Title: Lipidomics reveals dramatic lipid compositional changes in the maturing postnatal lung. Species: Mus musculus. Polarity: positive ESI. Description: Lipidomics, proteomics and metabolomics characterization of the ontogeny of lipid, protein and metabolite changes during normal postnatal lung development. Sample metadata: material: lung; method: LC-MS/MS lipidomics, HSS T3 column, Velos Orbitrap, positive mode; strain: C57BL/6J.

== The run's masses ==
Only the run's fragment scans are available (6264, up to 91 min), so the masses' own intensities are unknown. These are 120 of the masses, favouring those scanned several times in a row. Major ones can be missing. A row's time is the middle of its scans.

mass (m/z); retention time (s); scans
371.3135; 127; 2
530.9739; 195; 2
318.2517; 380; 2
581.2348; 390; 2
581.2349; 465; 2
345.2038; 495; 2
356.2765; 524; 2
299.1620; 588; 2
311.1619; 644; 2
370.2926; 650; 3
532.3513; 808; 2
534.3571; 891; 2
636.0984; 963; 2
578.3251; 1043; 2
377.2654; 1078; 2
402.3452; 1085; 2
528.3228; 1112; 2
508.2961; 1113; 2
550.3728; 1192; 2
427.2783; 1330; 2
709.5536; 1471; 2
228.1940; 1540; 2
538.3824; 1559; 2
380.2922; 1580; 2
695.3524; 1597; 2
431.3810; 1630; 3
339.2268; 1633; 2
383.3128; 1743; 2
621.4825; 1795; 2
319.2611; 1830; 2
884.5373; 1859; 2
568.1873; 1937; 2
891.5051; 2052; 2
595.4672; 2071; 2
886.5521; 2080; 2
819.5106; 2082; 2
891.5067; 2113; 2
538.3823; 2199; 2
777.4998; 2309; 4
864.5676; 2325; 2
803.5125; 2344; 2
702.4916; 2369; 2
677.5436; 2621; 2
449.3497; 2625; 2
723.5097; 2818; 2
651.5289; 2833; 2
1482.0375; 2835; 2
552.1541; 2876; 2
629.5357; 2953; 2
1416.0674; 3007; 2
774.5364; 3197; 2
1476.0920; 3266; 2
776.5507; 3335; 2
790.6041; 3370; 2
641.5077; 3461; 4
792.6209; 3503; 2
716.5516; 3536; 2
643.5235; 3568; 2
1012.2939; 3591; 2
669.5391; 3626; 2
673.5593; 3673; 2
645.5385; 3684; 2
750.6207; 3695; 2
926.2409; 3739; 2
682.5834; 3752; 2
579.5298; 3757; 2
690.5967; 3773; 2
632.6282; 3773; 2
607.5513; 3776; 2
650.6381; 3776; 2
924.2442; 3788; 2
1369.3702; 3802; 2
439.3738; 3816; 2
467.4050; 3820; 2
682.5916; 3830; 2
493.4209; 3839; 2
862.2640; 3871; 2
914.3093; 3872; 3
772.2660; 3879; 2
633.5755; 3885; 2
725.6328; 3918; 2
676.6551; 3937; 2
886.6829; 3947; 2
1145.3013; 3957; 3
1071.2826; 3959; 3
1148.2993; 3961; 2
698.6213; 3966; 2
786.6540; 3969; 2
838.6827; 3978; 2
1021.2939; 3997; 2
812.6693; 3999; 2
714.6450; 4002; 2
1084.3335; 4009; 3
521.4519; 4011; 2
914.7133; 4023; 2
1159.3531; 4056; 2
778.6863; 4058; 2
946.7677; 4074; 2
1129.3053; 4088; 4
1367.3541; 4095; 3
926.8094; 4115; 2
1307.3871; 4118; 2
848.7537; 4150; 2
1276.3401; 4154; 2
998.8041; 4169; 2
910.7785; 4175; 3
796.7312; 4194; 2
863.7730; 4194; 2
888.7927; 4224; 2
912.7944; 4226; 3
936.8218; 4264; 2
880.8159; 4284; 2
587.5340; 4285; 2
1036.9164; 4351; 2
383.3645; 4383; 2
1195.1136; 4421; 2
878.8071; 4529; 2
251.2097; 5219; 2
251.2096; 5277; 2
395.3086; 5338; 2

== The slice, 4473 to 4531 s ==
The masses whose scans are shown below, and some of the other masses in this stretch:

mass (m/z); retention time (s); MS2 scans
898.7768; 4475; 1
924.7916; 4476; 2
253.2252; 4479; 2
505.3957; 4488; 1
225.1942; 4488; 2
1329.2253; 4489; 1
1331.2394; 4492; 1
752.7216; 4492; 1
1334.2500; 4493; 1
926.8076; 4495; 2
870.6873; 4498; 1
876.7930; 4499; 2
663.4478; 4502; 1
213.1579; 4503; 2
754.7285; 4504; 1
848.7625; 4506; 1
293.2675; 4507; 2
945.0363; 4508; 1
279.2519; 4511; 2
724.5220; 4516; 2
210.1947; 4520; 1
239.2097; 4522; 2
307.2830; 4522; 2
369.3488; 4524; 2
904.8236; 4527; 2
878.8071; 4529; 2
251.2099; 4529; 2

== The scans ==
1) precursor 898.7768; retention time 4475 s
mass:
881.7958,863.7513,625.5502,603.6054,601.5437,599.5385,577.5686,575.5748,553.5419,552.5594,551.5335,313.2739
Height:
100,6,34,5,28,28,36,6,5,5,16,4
Best ion formula, uncertain: C57H104NO6+.

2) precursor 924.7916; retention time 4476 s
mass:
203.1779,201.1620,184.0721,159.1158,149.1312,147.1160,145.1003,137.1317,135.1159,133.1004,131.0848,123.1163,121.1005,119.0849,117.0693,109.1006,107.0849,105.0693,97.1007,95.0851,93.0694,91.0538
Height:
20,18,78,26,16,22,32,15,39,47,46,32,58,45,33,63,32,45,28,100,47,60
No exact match. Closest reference: TG 60:7 ([M+NH4]+ 978.8484), shifted by -54.0470 (-C4H6). Likely C59H102O6, observed as [M+NH4]+.
Fragment ions: 91.0538 = C7H7+; 93.0694 = C7H9+; 95.0851 = C7H11+; 97.1007 = C7H13+; 105.0693 = C8H9+; 107.0849 = C8H11+; 109.1006 = C8H13+; 117.0693 = C9H9+; 119.0849 = C9H11+; 121.1005 = C9H13+; 123.1163 = C9H15+; 131.0848 = C10H11+; 133.1004 = C10H13+; 135.1159 = C10H15+; 137.1317 = C10H17+; 145.1003 = C11H13+; 147.1160 = C11H15+; 149.1312 = C11H17+; 159.1158 = C12H15+; 201.1620 = C15H21+; 203.1779 = C15H23+

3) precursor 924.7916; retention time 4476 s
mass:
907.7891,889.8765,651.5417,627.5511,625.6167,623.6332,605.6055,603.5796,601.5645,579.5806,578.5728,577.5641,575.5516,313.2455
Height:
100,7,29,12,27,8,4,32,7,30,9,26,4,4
Best ion formula, uncertain: C59H106NO6+. Class: Glycerolipids.
Fragment ions: 575.5516 = C42H71+; 579.5806 = C42H75+; 601.5645 = C44H73+; 627.5511 = C38H75O6+; 651.5417 = C39H73NO6+•; 907.7891 = C59H105NO5+•

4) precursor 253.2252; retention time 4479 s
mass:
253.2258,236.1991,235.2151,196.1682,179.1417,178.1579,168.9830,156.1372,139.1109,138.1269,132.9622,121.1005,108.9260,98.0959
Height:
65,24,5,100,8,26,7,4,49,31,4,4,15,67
Ion formula C15H29N2O+; adduct and structure open.
Fragment ions: 98.0959 = C6H12N+ (C9H17NO lost); 121.1005 = C9H13+ (C6H16N2O lost); 138.1269 = C9H16N+ (C6H13NO lost); 139.1109 = C9H15O+ (C6H14N2 lost); 156.1372 = C9H18NO+ (C6H11N lost); 178.1579 = C12H20N+ (C3H9NO lost); 179.1417 = C12H19O+ (C3H10N2 lost); 196.1682 = C12H22NO+ (C3H7N lost); 235.2151 = C15H27N2+ (H2O lost); 236.1991 = C15H26NO+ (NH3 lost); 253.2258 = C15H29N2O+ (precursor)

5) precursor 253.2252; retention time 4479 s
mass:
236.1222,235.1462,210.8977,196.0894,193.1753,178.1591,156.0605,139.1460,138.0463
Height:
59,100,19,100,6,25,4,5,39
Ion formula C15H29N2O+; adduct and structure open. This scan alone may not settle the call. Some main peaks are unassigned, so the spectrum may be mixed.

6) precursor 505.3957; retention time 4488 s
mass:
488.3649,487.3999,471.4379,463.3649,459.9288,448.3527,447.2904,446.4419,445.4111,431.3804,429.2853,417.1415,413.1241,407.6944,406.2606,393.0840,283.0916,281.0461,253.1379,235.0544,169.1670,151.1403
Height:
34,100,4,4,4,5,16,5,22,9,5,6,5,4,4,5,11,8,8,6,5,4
Best ion formula, uncertain: C30H53N2O4+. Some main peaks are unassigned, so the spectrum may be mixed.

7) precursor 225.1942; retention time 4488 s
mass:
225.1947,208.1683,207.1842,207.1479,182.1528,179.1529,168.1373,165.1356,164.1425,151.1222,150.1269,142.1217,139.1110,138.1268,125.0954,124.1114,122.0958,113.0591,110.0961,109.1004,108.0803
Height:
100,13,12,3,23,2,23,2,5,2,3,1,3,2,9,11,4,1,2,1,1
Likely formula C13H24N2O ([M+H]+, ion C13H25N2O+).
Fragment ions: 108.0803 = C7H10N+ (C6H15NO lost); 109.1004 = C8H13+ (C5H12N2O lost); 110.0961 = C7H12N+ (C6H13NO lost); 122.0958 = C8H12N+ (C5H13NO lost); 124.1114 = C8H14N+ (C5H11NO lost); 125.0954 = C8H13O+ (C5H12N2 lost); 138.1268 = C9H16N+ (C4H9NO lost); 139.1110 = C9H15O+ (C4H10N2 lost); 142.1217 = C8H16NO+ (C5H9N lost); 150.1269 = C10H16N+ (C3H9NO lost); 151.1222 = C9H15N2+ (C4H10O lost); 164.1425 = C11H18N+ (C2H7NO lost); 168.1373 = C10H18NO+ (C3H7N lost); 179.1529 = C11H19N2+ (C2H6O lost); 182.1528 = C11H20NO+ (C2H5N lost); 207.1842 = C13H23N2+ (H2O lost); 208.1683 = C13H22NO+ (NH3 lost); 225.1947 = C13H25N2O+ (precursor)

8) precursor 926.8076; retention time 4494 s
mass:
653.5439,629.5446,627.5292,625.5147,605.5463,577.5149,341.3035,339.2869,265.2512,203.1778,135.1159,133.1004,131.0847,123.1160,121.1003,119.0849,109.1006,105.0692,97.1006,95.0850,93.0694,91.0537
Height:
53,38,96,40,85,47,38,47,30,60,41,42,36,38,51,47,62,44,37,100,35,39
[M+NH4]+ of TG 56:5, C59H104O6 (rule-based lipid annotation).
Fragment ions: 91.0537 = C7H7+; 93.0694 = C7H9+; 95.0850 = C7H11+; 97.1006 = C7H13+; 105.0692 = C8H9+; 109.1006 = C8H13+; 119.0849 = C9H11+; 121.1003 = C9H13+; 123.1160 = C9H15+; 131.0847 = C10H11+; 133.1004 = C10H13+; 135.1159 = C10H15+; 203.1778 = C15H23+; 265.2512 = C18H33O+; 339.2869 = C21H39O3+; 341.3035 = C21H41O3+; 577.5149 = C37H69O4+; 605.5463 = C39H73O4+; 625.5147 = C41H69O4+; 627.5292 = C41H71O4+; 629.5446 = C41H73O4+; 653.5439 = C43H73O4+

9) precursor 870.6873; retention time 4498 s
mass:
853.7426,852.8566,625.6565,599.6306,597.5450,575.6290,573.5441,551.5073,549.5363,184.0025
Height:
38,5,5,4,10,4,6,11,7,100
A weak lead: PC 42:2, C50H97NO8P, [M]+.

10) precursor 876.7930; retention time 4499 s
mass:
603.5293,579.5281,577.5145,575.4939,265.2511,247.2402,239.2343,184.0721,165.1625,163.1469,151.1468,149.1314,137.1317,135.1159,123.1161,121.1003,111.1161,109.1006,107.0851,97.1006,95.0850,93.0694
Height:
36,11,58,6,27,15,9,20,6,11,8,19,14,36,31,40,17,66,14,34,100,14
Lipid: TG 52:2 (C55H102O6, [M+NH4]+). Only the total of carbons and double bonds is known.
Fragment ions: 93.0694 = C7H9+; 95.0850 = C7H11+; 97.1006 = C7H13+; 107.0851 = C8H11+; 109.1006 = C8H13+; 111.1161 = C8H15+; 121.1003 = C9H13+; 123.1161 = C9H15+; 135.1159 = C10H15+; 137.1317 = C10H17+; 149.1314 = C11H17+; 151.1468 = C11H19+; 163.1469 = C12H19+; 165.1625 = C12H21+; 247.2402 = C18H31+; 265.2511 = C18H33O+; 577.5145 = C37H69O4+; 603.5293 = C39H71O4+

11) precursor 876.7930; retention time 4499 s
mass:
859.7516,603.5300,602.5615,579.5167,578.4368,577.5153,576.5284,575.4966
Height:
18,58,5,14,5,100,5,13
Lipid: TG 52:2 (C55H102O6, [M+NH4]+).
Fragment ions: 577.5153 = C37H69O4+; 603.5300 = C39H71O4+

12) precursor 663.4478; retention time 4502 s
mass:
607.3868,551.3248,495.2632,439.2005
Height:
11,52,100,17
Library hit: Tris(2,4-di-tert-butylphenyl)phosphate; C42H63O4P; [M+H]+; CC(C)(C)c1ccc(OP(=O)(Oc2ccc(C(C)(C)C)cc2C(C)(C)C)Oc2ccc(C(C)(C)C)cc2C(C)(C)C)c(C(C)(C)C)c1. Class: Organic phosphoric acids and derivatives.
Fragment ions: 439.2005 = C26H32O4P+; 495.2632 = C30H40O4P+ (C12H24 lost); 551.3248 = C34H48O4P+ (C8H16 lost); 607.3868 = C38H56O4P+ (C4H8 lost)

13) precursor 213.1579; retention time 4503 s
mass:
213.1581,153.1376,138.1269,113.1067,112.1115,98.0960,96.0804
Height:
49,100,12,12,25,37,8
Ion formula C11H21N2O2+; adduct and structure open.
Fragment ions: 96.0804 = C6H10N+ (C5H11NO2 lost); 98.0960 = C6H12N+ (C5H9NO2 lost); 112.1115 = C7H14N+ (C4H7NO2 lost); 113.1067 = C6H13N2+ (C5H8O2 lost); 138.1269 = C9H16N+ (C2H5NO2 lost); 153.1376 = C9H17N2+ (C2H4O2 lost); 213.1581 = C11H21N2O2+ (precursor)

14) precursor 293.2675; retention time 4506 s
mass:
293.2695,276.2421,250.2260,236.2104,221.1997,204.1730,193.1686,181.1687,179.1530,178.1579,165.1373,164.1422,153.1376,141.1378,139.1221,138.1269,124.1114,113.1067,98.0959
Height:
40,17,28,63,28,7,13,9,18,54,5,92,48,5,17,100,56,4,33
Likely formula C17H32N4 ([M+H]+, ion C17H33N4+).
Fragment ions: 98.0959 = C6H12N+ (C11H21N3 lost); 113.1067 = C6H13N2+ (C11H20N2 lost); 124.1114 = C8H14N+ (C9H19N3 lost); 138.1269 = C9H16N+ (C8H17N3 lost); 139.1221 = C8H15N2+ (C9H18N2 lost); 141.1378 = C8H17N2+ (C9H16N2 lost); 153.1376 = C9H17N2+ (C8H16N2 lost); 164.1422 = C11H18N+ (C6H15N3 lost); 165.1373 = C10H17N2+ (C7H16N2 lost); 178.1579 = C12H20N+ (C5H13N3 lost); 179.1530 = C11H19N2+ (C6H14N2 lost); 181.1687 = C11H21N2+ (C6H12N2 lost); 193.1686 = C12H21N2+ (C5H12N2 lost); 204.1730 = C14H22N+ (C3H11N3 lost); 221.1997 = C14H25N2+ (C3H8N2 lost); 236.2104 = C14H26N3+ (C3H7N lost); 250.2260 = C15H28N3+ (C2H5N lost); 276.2421 = C17H30N3+ (NH3 lost); 293.2695 = C17H33N4+ (precursor)

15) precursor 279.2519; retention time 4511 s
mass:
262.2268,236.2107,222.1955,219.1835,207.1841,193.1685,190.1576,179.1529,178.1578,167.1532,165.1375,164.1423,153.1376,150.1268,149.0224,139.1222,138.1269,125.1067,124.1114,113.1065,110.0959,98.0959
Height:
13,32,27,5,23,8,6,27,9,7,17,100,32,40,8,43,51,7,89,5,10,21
Likely formula C16H30N4 ([M+H]+, ion C16H31N4+).
Fragment ions: 98.0959 = C6H12N+ (C10H19N3 lost); 110.0959 = C7H12N+ (C9H19N3 lost); 113.1065 = C6H13N2+ (C10H18N2 lost); 124.1114 = C8H14N+ (C8H17N3 lost); 125.1067 = C7H13N2+ (C9H18N2 lost); 138.1269 = C9H16N+ (C7H15N3 lost); 139.1222 = C8H15N2+ (C8H16N2 lost); 150.1268 = C10H16N+ (C6H15N3 lost); 153.1376 = C9H17N2+ (C7H14N2 lost); 164.1423 = C11H18N+ (C5H13N3 lost); 165.1375 = C10H17N2+ (C6H14N2 lost); 167.1532 = C10H19N2+ (C6H12N2 lost); 178.1578 = C12H20N+ (C4H11N3 lost); 179.1529 = C11H19N2+ (C5H12N2 lost); 190.1576 = C13H20N+ (C3H11N3 lost); 193.1685 = C12H21N2+ (C4H10N2 lost); 207.1841 = C13H23N2+ (C3H8N2 lost); 219.1835 = C14H23N2+ (C2H8N2 lost); 222.1955 = C13H24N3+ (C3H7N lost); 236.2107 = C14H26N3+ (C2H5N lost); 262.2268 = C16H28N3+ (NH3 lost)

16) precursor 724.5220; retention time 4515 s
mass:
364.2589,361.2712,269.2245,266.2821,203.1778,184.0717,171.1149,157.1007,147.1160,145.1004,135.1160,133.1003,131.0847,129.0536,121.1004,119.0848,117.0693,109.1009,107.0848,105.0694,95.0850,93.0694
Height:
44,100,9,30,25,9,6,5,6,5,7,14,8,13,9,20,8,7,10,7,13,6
Ion formula C41H75NO7P+; adduct and structure open. Class: Glycerophospholipids.
Fragment ions: 93.0694 = C7H9+; 95.0850 = C7H11+; 105.0694 = C8H9+; 107.0848 = C8H11+; 109.1009 = C8H13+; 117.0693 = C9H9+; 119.0848 = C9H11+; 121.1004 = C9H13+; 129.0536 = C6H9O3+; 131.0847 = C10H11+; 133.1003 = C10H13+; 135.1160 = C10H15+; 145.1004 = C11H13+; 147.1160 = C11H15+; 157.1007 = C12H13+; 171.1149 = C13H15+; 184.0717 = C5H15NO4P+; 203.1778 = C15H23+; 266.2821 = C18H36N+; 269.2245 = C20H29+; 361.2712 = C23H37O3+; 364.2589 = C18H39NO4P+

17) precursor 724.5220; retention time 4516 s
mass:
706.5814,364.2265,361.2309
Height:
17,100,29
Ion formula C41H75NO7P+; adduct and structure open. Class: Glycerophospholipids. This scan alone may not settle the call.
Fragment ions: 364.2265 = C24H30NO2+

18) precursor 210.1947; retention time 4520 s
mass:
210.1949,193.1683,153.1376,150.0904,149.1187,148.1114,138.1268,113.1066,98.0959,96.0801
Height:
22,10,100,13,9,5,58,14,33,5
Likely formula C12H23N3 ([M+H]+, ion C12H24N3+).
Fragment ions: 96.0801 = C6H10N+ (C6H14N2 lost); 98.0959 = C6H12N+ (C6H12N2 lost); 113.1066 = C6H13N2+ (C6H11N lost); 138.1268 = C9H16N+ (C3H8N2 lost); 153.1376 = C9H17N2+ (C3H7N lost); 193.1683 = C12H21N2+ (NH3 lost); 210.1949 = C12H24N3+ (precursor)

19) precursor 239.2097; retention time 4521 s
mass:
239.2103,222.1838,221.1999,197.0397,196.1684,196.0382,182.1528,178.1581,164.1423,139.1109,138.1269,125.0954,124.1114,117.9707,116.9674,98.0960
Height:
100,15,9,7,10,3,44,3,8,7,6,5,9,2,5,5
Likely formula C14H26N2O ([M+H]+, ion C14H27N2O+).
Fragment ions: 98.0960 = C6H12N+ (C8H15NO lost); 124.1114 = C8H14N+ (C6H13NO lost); 125.0954 = C8H13O+ (C6H14N2 lost); 138.1269 = C9H16N+ (C5H11NO lost); 139.1109 = C9H15O+ (C5H12N2 lost); 164.1423 = C11H18N+ (C3H9NO lost); 178.1581 = C12H20N+ (C2H7NO lost); 182.1528 = C11H20NO+ (C3H7N lost); 196.1684 = C12H22NO+ (C2H5N lost); 221.1999 = C14H25N2+ (H2O lost); 222.1838 = C14H24NO+ (NH3 lost); 239.2103 = C14H27N2O+ (precursor)

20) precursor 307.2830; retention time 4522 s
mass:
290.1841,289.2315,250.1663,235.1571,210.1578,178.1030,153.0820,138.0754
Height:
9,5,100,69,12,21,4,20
Ion formula C18H35N4+; adduct and structure open. This scan alone may not settle the call. Some main peaks are unassigned, so the spectrum may be mixed.

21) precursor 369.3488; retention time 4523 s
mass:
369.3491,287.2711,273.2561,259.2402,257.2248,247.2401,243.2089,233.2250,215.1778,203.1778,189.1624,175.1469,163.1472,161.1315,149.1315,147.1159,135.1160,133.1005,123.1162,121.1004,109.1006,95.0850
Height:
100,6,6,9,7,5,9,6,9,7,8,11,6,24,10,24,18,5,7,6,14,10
Ion formula C27H45+; adduct and structure open. Class: Steroids and steroid derivatives.
Fragment ions: 95.0850 = C7H11+; 109.1006 = C8H13+; 121.1004 = C9H13+; 123.1162 = C9H15+; 133.1005 = C10H13+; 135.1160 = C10H15+; 147.1159 = C11H15+; 149.1315 = C11H17+; 161.1315 = C12H17+; 163.1472 = C12H19+; 175.1469 = C13H19+ (C14H26 lost); 189.1624 = C14H21+ (C13H24 lost); 203.1778 = C15H23+ (C12H22 lost); 215.1778 = C16H23+ (C11H22 lost); 233.2250 = C17H29+ (C10H16 lost); 243.2089 = C18H27+ (C9H18 lost); 247.2401 = C18H31+ (C9H14 lost); 257.2248 = C19H29+ (C8H16 lost); 259.2402 = C19H31+ (C8H14 lost); 273.2561 = C20H33+ (C7H12 lost); 287.2711 = C21H35+ (C6H10 lost); 369.3491 = C27H45+ (precursor)

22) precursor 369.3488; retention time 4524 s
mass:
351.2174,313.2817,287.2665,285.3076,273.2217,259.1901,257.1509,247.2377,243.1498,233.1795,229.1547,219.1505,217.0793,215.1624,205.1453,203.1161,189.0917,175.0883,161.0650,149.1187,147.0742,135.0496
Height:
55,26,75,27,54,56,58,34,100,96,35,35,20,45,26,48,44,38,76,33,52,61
Ion formula C27H45+; adduct and structure open. This scan alone may not settle the call. Some main peaks are unassigned, so the spectrum may be mixed.

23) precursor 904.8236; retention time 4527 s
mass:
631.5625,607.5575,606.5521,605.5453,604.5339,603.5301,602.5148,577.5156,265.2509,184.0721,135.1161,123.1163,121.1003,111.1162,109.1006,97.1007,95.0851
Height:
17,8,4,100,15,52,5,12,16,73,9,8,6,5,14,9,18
triacylglycerol; TG 54:2; C57H106O6; [M+NH4]+. Only the total of carbons and double bonds is known.
Fragment ions: 95.0851 = C7H11+; 97.1007 = C7H13+; 109.1006 = C8H13+; 111.1162 = C8H15+; 121.1003 = C9H13+; 123.1163 = C9H15+; 135.1161 = C10H15+; 265.2509 = C18H33O+; 577.5156 = C37H69O4+; 603.5301 = C39H71O4+; 605.5453 = C39H73O4+; 631.5625 = C41H75O4+

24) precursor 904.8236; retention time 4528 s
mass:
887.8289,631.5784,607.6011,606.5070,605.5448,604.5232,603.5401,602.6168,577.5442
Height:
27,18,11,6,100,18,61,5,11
Best ion formula, uncertain: C57H110NO6+. Class: Glycerolipids.
Fragment ions: 605.5448 = C39H73O4+; 606.5070 = C37H68NO5+; 607.6011 = C40H79O3+; 887.8289 = C57H109NO5+•

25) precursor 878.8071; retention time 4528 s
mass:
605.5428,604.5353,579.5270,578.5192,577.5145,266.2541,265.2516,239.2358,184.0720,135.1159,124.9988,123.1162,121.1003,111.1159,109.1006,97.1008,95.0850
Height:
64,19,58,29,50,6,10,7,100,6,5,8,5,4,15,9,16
[M+NH4]+ of TG 52:1, C55H104O6 (rule-based lipid annotation).
Fragment ions: 95.0850 = C7H11+; 97.1008 = C7H13+; 109.1006 = C8H13+; 111.1159 = C8H15+; 121.1003 = C9H13+; 123.1162 = C9H15+; 135.1159 = C10H15+; 239.2358 = C16H31O+; 265.2516 = C18H33O+; 577.5145 = C37H69O4+

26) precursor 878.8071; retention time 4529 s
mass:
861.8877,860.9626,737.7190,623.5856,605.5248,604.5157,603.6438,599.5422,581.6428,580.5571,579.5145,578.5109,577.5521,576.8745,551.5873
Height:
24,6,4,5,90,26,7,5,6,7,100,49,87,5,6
Best ion formula, uncertain: C55H108NO6+. Some main peaks are unassigned, so the spectrum may be mixed.

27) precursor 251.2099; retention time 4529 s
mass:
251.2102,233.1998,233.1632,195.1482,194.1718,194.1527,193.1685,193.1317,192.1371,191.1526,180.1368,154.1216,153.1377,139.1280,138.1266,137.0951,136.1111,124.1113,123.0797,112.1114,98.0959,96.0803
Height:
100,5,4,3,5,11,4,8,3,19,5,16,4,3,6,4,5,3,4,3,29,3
Formula C15H26N2O ([M+H]+), rings plus double bonds: 4. No structure assigned.
Fragment ions: 96.0803 = C6H10N+ (C9H17NO lost); 98.0959 = C6H12N+ (C9H15NO lost); 112.1114 = C7H14N+ (C8H13NO lost); 123.0797 = C8H11O+ (C7H16N2 lost); 124.1113 = C8H14N+ (C7H13NO lost); 136.1111 = C9H14N+ (C6H13NO lost); 137.0951 = C9H13O+ (C6H14N2 lost); 138.1266 = C9H16N+ (C6H11NO lost); 153.1377 = C9H17N2+ (C6H10O lost); 154.1216 = C9H16NO+ (C6H11N lost); 180.1368 = C11H18NO+ (C4H9N lost); 191.1526 = C12H19N2+ (C3H8O lost); 192.1371 = C12H18NO+ (C3H9N lost); 193.1317 = C11H17N2O+ (C4H10 lost); 193.1685 = C12H21N2+ (C3H6O lost); 194.1527 = C12H20NO+ (C3H7N lost); 195.1482 = C11H19N2O+ (C4H8 lost); 233.1998 = C15H25N2+ (H2O lost); 251.2102 = C15H27N2O+ (precursor)

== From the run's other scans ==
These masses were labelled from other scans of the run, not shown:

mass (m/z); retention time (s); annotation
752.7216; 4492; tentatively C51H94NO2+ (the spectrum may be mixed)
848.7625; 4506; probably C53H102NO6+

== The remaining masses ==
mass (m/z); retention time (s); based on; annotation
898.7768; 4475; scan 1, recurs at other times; tentatively C57H104NO6+ (perhaps background, or a peak's tail)
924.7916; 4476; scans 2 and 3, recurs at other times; probably C59H102O6 [M+NH4]+ (perhaps background, or a peak's tail)
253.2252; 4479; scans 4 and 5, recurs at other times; C15H29N2O+ (perhaps background, or a peak's tail)
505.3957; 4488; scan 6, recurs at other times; tentatively C30H53N2O4+ (the spectrum may be mixed) (perhaps background, or a peak's tail)
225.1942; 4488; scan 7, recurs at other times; probably C13H24N2O [M+H]+ (perhaps background, or a peak's tail)
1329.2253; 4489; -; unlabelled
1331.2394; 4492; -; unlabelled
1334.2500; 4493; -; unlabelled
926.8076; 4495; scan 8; TG 56:5, C59H104O6 [M+NH4]+
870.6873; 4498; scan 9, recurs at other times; tentatively PC 42:2, C50H97NO8P [M]+ (perhaps background, or a peak's tail)
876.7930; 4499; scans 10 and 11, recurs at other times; TG 52:2, C55H102O6 [M+NH4]+ (perhaps background, or a peak's tail)
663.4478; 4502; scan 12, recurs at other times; putatively Tris(2,4-di-tert-butylphenyl)phosphate, C42H63O4P [M+H]+, usually a lab contaminant (perhaps background, or a peak's tail)
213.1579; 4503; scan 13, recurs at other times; C11H21N2O2+ (perhaps background, or a peak's tail)
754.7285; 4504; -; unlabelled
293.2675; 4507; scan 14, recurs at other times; probably C17H32N4 [M+H]+ (perhaps background, or a peak's tail)
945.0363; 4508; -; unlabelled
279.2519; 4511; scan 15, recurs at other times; probably C16H30N4 [M+H]+ (perhaps background, or a peak's tail)
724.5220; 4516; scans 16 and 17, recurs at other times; C41H75NO7P+ (perhaps background, or a peak's tail)
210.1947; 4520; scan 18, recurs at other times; probably C12H23N3 [M+H]+ (perhaps background, or a peak's tail)
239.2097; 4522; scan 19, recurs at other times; probably C14H26N2O [M+H]+ (perhaps background, or a peak's tail)
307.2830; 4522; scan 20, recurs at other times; probably C18H35N4+ (the spectrum may be mixed) (perhaps background, or a peak's tail)
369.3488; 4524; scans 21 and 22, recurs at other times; C27H45+ (perhaps background, or a peak's tail)
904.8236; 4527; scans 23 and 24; TG 54:2, C57H106O6 [M+NH4]+
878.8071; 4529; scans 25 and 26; TG 52:1, C55H104O6 [M+NH4]+
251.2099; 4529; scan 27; probably C15H26N2O [M+H]+